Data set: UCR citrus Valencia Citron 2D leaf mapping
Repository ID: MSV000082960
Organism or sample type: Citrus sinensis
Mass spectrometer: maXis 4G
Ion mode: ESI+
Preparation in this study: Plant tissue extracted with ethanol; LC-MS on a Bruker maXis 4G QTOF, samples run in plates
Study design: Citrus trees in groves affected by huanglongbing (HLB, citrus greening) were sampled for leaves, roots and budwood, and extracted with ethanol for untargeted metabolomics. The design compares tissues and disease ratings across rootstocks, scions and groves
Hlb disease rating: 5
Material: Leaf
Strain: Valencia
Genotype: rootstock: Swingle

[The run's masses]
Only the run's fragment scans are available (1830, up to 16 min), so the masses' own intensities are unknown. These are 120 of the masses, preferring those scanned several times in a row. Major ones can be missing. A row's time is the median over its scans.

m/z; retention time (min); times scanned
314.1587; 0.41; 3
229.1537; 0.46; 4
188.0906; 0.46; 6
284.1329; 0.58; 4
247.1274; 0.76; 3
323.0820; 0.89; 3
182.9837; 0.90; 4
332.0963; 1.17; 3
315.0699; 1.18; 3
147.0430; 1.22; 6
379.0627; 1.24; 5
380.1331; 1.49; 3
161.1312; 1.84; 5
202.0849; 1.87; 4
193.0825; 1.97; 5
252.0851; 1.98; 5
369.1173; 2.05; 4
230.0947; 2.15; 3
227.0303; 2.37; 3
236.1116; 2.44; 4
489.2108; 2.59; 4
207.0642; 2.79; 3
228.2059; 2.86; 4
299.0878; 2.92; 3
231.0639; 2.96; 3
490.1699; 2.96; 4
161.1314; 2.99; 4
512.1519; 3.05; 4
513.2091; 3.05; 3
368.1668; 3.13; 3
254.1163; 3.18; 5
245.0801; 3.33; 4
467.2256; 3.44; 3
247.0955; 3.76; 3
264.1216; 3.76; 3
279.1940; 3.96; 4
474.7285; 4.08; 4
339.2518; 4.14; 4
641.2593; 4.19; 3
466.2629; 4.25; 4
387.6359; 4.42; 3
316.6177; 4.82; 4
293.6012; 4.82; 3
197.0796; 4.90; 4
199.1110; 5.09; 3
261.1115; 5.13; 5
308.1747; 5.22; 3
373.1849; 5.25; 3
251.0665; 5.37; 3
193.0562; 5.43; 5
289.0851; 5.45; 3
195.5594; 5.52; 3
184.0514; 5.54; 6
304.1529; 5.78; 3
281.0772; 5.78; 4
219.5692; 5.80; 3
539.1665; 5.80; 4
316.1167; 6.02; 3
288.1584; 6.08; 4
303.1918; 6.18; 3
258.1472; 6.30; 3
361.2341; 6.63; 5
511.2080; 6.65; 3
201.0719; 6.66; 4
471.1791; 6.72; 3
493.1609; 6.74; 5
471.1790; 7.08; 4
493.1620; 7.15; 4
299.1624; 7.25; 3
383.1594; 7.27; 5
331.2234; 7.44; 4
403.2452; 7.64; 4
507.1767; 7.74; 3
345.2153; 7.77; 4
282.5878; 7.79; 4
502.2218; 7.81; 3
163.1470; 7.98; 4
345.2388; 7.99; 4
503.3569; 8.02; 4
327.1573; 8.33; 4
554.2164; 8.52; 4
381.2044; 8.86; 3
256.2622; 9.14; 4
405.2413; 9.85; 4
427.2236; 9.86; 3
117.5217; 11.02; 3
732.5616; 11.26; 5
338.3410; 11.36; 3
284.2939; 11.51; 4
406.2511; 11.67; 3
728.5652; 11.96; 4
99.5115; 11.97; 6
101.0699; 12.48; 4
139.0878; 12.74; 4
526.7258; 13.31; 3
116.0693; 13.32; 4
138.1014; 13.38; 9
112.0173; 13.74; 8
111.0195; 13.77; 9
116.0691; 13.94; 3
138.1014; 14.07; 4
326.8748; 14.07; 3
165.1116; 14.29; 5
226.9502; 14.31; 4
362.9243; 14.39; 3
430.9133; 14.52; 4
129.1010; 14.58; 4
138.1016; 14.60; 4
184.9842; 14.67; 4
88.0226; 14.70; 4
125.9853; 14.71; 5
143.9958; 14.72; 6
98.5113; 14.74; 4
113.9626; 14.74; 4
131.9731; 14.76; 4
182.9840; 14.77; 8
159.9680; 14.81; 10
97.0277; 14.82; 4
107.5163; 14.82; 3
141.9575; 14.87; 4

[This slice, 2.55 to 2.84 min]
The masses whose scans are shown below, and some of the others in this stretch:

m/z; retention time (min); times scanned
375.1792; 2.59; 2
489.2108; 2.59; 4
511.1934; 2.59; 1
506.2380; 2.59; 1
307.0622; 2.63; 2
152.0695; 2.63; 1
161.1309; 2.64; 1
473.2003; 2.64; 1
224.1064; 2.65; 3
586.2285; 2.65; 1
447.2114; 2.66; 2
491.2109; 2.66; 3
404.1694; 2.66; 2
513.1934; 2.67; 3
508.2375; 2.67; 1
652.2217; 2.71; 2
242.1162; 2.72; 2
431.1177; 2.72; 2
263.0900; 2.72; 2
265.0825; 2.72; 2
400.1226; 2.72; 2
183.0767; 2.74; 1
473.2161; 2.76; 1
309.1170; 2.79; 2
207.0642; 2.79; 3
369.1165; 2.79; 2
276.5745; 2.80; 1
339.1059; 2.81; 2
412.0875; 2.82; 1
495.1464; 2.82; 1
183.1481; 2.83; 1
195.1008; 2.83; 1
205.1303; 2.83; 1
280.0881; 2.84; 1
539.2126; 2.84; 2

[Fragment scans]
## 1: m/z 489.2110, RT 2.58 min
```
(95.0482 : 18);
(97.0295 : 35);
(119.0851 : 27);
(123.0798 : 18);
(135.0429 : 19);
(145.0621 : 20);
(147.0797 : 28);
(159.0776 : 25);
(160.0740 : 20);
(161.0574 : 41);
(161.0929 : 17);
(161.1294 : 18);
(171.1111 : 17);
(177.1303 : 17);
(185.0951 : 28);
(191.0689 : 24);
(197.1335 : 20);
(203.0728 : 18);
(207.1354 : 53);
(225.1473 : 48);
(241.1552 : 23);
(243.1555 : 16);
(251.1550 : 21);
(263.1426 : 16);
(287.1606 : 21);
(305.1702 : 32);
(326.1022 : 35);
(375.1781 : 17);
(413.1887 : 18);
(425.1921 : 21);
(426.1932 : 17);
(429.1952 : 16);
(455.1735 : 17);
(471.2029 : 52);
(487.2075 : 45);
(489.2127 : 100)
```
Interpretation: Ion formula probably C26H33O9+.

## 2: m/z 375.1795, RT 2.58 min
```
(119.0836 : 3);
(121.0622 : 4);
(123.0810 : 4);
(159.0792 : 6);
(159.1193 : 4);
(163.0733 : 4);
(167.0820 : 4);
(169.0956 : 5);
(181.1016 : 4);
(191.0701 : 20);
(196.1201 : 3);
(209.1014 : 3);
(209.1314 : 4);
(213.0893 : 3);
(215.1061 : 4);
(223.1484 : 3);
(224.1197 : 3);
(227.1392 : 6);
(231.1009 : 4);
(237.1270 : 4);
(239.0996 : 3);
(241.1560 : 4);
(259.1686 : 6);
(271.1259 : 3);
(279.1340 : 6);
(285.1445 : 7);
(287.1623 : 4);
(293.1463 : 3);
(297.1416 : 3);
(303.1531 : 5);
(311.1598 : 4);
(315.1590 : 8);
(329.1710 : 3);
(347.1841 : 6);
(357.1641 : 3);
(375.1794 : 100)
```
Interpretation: Ion formula probably C21H27O6+. (p = 0.82).
Fragment ions:
  119.0836 C9H11+
  123.0810 C8H11O+
  159.0792 C11H11O+
  163.0733 C10H11O2+
  191.0701 C11H11O3+ (loss of C10H16O3)
  209.1014 C8H17O6+ (loss of C13H10)
  209.1314 C16H17+ (loss of C5H10O6)
  213.0893 C14H13O2+ (loss of C7H14O4)
  215.1061 C14H15O2+ (loss of C7H12O4)
  223.1484 C17H19+ (loss of C4H8O6)
  231.1009 C14H15O3+ (loss of C7H12O3)
  237.1270 C17H17O+ (loss of C4H10O5)
  241.1560 C17H21O+ (loss of C4H6O5)
  259.1686 C17H23O2+ (loss of C4H4O4)
  279.1340 C19H19O2+
  285.1445 C18H21O3+ (loss of C3H6O3)
  287.1623 C18H23O3+ (loss of C3H4O3)
  311.1598 C20H23O3+ (loss of CH2O2 + H2O)
  315.1590 C19H23O4+ (loss of C2H4O2)
  329.1710 C20H25O4+ (loss of CH2O2)
  347.1841 C20H27O5+ (loss of CO)
  357.1641 C21H25O5+ (loss of H2O)
  375.1794 precursor

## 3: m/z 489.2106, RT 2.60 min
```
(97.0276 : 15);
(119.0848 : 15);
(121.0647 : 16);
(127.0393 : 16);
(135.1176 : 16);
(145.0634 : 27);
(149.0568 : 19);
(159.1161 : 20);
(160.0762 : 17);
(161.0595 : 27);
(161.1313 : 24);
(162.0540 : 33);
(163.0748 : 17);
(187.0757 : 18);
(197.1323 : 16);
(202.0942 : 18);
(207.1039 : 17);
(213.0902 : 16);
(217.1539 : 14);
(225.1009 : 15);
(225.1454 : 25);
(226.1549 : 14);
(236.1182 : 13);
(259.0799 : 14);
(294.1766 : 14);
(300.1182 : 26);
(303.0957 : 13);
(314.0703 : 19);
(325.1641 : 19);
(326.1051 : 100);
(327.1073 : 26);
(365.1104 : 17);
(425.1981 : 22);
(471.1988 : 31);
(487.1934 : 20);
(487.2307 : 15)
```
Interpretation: Ion formula probably C26H33O9+. This scan alone may not settle the call.

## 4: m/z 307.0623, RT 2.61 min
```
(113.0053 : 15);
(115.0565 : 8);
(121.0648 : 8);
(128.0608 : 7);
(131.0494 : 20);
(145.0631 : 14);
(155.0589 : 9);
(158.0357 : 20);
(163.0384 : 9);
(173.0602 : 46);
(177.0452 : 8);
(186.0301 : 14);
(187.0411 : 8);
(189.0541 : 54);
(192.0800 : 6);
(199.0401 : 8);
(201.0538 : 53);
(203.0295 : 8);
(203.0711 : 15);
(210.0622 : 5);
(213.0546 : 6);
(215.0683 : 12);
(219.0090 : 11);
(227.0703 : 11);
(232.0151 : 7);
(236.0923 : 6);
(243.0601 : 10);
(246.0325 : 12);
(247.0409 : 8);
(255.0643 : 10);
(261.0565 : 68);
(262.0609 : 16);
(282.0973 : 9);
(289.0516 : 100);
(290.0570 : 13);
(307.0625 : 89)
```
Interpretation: Likely formula C15H14O5S ([M+H]+, ion C15H15O5S+). (p = 0.90).
Fragment ions:
  113.0053 C5H5OS+ (loss of C10H10O4)
  121.0648 C8H9O+ (loss of C7H6O4S)
  131.0494 C9H7O+ (loss of C6H8O4S)
  145.0631 C10H9O+ (loss of C5H6O4S)
  163.0384 C9H7O3+ (loss of C6H8O2S)
  187.0411 C8H11O3S+ (loss of C7H4O2)
  189.0541 C11H9O3+ (loss of C4H6O2S)
  199.0401 C9H11O3S+ (loss of C6H4O2)
  201.0538 C12H9O3+ (loss of C3H6O2S)
  215.0683 C13H11O3+ (loss of C2H4O2S)
  219.0090 C11H7O3S+ (loss of C4H8O2)
  247.0409 C13H11O3S+ (loss of C2H4O2)
  255.0643 C15H11O4+
  261.0565 C14H13O3S+ (loss of CH2O2)
  289.0516 C15H13O4S+ (loss of H2O)
  307.0625 precursor

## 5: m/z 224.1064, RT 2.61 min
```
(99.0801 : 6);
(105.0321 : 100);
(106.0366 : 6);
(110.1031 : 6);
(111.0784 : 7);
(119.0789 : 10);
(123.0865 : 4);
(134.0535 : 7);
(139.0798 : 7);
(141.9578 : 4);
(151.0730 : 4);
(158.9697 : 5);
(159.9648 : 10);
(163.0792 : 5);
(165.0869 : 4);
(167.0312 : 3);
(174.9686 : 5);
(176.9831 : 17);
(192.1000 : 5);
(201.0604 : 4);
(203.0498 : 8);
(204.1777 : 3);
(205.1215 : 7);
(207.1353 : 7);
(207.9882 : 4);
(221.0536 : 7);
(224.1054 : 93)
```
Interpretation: The ion is C15H14NO+. This scan alone may not settle the call. (p = 0.96).
Fragment ions:
  105.0321 C7H5O+ (loss of C8H9N)
  224.1054 precursor

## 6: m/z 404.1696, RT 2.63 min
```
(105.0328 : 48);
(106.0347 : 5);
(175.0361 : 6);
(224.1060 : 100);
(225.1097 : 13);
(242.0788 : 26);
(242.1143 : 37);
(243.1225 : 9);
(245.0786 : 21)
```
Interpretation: Tentatively O=C(NCC(OC1OC(CO)C(O)C(O)C1O)c1ccccc1)c1ccccc1 or a related isomer (C21H25NO7, [M+H]+). (p = 0.68).
Fragment ions:
  105.0328 C7H5O+
  175.0361 C10H7O3+
  224.1060 C15H14NO+ (loss of C6H12O6)
  242.0788 C14H12NO3+ (loss of C7H14O4)
  242.1143 C15H16NO2+ (loss of C6H10O5)
  243.1225 C12H19O5+ (loss of C9H7NO2)
  245.0786 C14H13O4+ (loss of C7H13NO3)

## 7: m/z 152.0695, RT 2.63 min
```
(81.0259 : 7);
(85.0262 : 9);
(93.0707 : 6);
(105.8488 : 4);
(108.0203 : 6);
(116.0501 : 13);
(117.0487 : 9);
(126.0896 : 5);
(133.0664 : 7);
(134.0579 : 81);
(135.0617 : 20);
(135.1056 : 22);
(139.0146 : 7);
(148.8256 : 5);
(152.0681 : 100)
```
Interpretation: Likely formula C8H9NO2 ([M+H]+, ion C8H10NO2+). (p = 0.90).
Fragment ions:
  116.0501 C8H6N+ (loss of 2 H2O)
  134.0579 C8H8NO+ (loss of H2O)
  152.0681 precursor

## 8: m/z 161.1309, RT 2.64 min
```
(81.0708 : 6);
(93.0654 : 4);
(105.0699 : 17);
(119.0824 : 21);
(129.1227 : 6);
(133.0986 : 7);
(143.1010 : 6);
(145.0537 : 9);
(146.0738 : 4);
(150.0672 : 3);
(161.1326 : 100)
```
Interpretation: Ion formula probably C12H17+. May be an in-source fragment.

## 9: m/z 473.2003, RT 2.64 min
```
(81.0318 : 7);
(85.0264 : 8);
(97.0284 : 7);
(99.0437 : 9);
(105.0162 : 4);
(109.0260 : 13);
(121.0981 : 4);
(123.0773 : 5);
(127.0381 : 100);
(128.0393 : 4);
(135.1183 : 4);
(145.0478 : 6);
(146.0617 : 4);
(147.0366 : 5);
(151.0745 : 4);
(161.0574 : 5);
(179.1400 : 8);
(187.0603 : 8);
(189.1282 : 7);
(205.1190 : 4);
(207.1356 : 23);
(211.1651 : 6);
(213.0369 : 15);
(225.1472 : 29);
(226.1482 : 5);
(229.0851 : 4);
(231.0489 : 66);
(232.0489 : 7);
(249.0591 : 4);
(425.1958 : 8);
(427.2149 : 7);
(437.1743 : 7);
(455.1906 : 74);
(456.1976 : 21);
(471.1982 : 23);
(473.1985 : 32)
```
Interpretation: The ion is C22H33O11+. (p = 0.97).
Fragment ions:
  81.0318 C5H5O+
  85.0264 C4H5O2+
  97.0284 C5H5O2+
  99.0437 C5H7O2+
  127.0381 C6H7O3+
  145.0478 C6H9O4+
  151.0745 C9H11O2+
  161.0574 C10H9O2+
  187.0603 C8H11O5+
  207.1356 C13H19O2+
  213.0369 C9H9O6+
  225.1472 C13H21O3+
  229.0851 C14H13O3+
  231.0489 C9H11O7+
  437.1743 C22H29O9+ (loss of 2 H2O)
  455.1906 C22H31O10+ (loss of H2O)
  473.1985 precursor

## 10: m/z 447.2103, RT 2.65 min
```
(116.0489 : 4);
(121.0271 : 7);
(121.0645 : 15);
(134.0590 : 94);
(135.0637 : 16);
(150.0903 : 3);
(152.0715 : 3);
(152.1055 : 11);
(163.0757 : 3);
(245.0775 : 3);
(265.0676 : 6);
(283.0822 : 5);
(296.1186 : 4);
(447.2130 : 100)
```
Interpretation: Likely formula C23H30N2O7 ([M+H]+, ion C23H31N2O7+). (p = 0.93).
Possible structures for C23H30N2O7 [M+H]+ (probability):
  18% CNCCc1ccc(OC2OC(COC(=O)c3ccccc3NC)C(O)C(O)C2O)cc1 (in silico)
  82% none of these
Fragment ions:
  121.0271 C7H5O2+
  121.0645 C8H9O+
  134.0590 C8H8NO+
  152.1055 C9H14NO+
  265.0676 C13H13O6+ (loss of C10H18N2O)
  447.2130 precursor

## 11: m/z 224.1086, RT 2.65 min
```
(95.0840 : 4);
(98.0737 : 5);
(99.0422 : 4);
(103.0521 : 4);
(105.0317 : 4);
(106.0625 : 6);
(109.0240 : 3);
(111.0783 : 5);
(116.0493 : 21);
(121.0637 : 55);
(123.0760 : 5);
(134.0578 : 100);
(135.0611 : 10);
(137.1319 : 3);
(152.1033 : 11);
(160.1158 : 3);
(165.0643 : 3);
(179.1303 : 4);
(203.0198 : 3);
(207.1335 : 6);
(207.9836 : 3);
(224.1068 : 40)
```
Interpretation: The ion is C12H18NOS+. (p = 0.99).
Possible structures for C12H17NOS [M+H]+ (probability):
  11% S-butyl 2-(methylamino)benzenecarbothioate, CCCCSC(=O)c1ccccc1NC
  89% none of these
Fragment ions:
  95.0840 C7H11+ (loss of C5H7NOS)
  103.0521 C8H7+ (loss of C4H11NOS)
  105.0317 C7H5O+ (loss of C5H13NS)
  111.0783 C7H11O+ (loss of C5H7NS)
  116.0493 C8H6N+
  121.0637 C8H9O+ (loss of C4H9NS)
  134.0578 C8H8NO+ (loss of C4H10S)
  224.1068 precursor

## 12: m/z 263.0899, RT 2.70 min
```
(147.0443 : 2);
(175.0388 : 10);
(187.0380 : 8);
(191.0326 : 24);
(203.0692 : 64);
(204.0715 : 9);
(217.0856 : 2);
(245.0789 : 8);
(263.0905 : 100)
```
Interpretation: Likely formula C14H14O5 ([M+H]+, ion C14H15O5+). (p = 1.00).
Fragment ions:
  175.0388 C10H7O3+ (loss of C4H8O2)
  187.0380 C11H7O3+ (loss of C3H8O2)
  191.0326 C10H7O4+ (loss of C4H8O)
  203.0692 C12H11O3+ (loss of C2H4O2)
  245.0789 C14H13O4+ (loss of H2O)
  263.0905 precursor

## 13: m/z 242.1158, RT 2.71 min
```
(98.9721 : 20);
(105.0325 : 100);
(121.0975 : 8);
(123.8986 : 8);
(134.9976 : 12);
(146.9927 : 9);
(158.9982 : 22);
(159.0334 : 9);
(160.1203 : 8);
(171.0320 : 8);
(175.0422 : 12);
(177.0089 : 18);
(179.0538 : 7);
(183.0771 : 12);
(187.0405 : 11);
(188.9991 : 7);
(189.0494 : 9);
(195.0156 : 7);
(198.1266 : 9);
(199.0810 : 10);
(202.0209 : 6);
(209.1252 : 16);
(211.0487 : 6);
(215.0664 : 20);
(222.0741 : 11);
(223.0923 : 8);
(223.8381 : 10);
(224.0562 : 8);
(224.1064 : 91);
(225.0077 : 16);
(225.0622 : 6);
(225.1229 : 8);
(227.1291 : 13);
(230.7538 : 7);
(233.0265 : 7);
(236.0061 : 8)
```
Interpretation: Likely formula C15H15NO2 ([M+H]+, ion C15H16NO2+). (p = 0.91).
Fragment ions:
  105.0325 C7H5O+ (loss of C8H11NO)
  198.1266 C14H16N+ (loss of CO2)
  224.1064 C15H14NO+ (loss of H2O)

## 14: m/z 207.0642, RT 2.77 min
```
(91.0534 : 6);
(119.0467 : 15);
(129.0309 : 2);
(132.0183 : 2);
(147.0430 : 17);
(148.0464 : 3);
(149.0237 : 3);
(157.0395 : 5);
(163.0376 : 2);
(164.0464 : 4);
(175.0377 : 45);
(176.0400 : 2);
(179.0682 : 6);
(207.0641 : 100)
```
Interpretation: The ion is C11H11O4+. May be an in-source fragment. (p = 1.00).
Fragment ions:
  91.0534 C7H7+ (loss of C4H4O4)
  147.0430 C9H7O2+ (loss of C2H4O2)
  163.0376 C9H7O3+ (loss of C2H4O)
  175.0377 C10H7O3+ (loss of CH4O)
  179.0682 C10H11O3+ (loss of CO)
  207.0641 precursor

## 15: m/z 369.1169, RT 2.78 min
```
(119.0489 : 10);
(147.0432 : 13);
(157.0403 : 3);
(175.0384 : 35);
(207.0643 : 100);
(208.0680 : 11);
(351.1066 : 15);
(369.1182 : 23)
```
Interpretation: The ion is C17H21O9+. (p = 1.00).
Fragment ions:
  119.0489 C8H7O+
  147.0432 C9H7O2+
  175.0384 C10H7O3+ (loss of C7H14O6)
  207.0643 C11H11O4+ (loss of C6H10O5)
  351.1066 C17H19O8+ (loss of H2O)
  369.1182 precursor

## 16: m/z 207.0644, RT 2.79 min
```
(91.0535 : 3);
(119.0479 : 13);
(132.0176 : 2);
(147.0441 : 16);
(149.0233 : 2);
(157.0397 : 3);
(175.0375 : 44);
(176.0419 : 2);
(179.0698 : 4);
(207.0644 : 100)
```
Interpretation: The ion is C11H11O4+. May be an in-source fragment. (p = 1.00).
Fragment ions:
  91.0535 C7H7+ (loss of C4H4O4)
  119.0479 C8H7O+ (loss of C3H4O3)
  147.0441 C9H7O2+ (loss of C2H4O2)
  149.0233 C8H5O3+ (loss of C3H6O)
  175.0375 C10H7O3+ (loss of CH4O)
  179.0698 C10H11O3+ (loss of CO)
  207.0644 precursor

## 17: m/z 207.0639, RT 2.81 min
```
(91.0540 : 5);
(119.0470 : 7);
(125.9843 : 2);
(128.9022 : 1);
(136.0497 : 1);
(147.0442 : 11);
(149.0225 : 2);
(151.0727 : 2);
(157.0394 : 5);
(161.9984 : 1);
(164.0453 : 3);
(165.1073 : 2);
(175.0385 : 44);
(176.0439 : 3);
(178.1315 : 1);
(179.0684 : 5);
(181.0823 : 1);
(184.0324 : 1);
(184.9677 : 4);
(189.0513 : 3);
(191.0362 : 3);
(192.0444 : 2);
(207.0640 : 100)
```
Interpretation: The ion is C11H11O4+. May be an in-source fragment. (p = 1.00).
Fragment ions:
  91.0540 C7H7+ (loss of C4H4O4)
  119.0470 C8H7O+ (loss of C3H4O3)
  147.0442 C9H7O2+ (loss of C2H4O2)
  149.0225 C8H5O3+ (loss of C3H6O)
  175.0385 C10H7O3+ (loss of CH4O)
  179.0684 C10H11O3+ (loss of CO)
  207.0640 precursor

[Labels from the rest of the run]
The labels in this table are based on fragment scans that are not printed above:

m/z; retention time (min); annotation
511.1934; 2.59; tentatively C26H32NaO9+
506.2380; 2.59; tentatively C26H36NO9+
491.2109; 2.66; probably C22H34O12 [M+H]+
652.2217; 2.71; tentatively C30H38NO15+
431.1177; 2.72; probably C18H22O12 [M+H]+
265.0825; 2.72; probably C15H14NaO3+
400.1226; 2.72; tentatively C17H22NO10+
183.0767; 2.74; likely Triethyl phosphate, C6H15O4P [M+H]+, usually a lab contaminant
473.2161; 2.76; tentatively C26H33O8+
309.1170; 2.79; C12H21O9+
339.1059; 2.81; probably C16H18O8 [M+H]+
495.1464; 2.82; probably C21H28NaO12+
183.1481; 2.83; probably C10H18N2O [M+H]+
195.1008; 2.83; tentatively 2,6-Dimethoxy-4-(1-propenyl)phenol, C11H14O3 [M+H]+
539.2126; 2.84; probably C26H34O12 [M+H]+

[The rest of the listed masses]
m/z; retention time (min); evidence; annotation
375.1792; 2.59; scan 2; tentatively C21H27O6+
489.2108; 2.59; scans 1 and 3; tentatively C26H33O9+
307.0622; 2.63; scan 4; probably C15H14O5S [M+H]+
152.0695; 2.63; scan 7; probably C8H9NO2 [M+H]+
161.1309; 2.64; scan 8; tentatively C12H17+
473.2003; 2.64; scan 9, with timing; probably [M+H-H2O]+ of the molecule that gives 491.2109 (C22H34O12)
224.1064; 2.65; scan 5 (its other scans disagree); probably C15H14NO+
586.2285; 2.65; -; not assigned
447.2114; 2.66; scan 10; probably C23H30N2O7 [M+H]+
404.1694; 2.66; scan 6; tentatively O=C(NCC(OC1OC(CO)C(O)C(O)C1O)c1ccccc1)c1ccccc1 or an isomer, C21H25NO7 [M+H]+
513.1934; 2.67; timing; probably [M+Na]+ of the molecule that gives 491.2109 (C22H34O12)
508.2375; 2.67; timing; probably [M+NH4]+ of the molecule that gives 491.2109 (C22H34O12)
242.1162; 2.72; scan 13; probably C15H15NO2 [M+H]+
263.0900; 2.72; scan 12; probably C14H14O5 [M+H]+
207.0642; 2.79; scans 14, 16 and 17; C11H11O4+
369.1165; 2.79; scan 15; C17H21O9+
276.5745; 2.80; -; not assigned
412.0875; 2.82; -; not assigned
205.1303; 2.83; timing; probably [M+Na]+ of the molecule that gives 183.1481 (C10H18N2O)
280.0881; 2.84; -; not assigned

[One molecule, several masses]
- At 2.66 min, 4 masses probably come from one molecule, C22H34O12: 491.2109 [M+H]+, 513.1934 [M+Na]+, 508.2375 [M+NH4]+ and 473.2003 [M+H-H2O]+.
- At 2.83 min, 2 masses probably come from one molecule, C10H18N2O: 183.1481 [M+H]+ and 205.1303 [M+Na]+.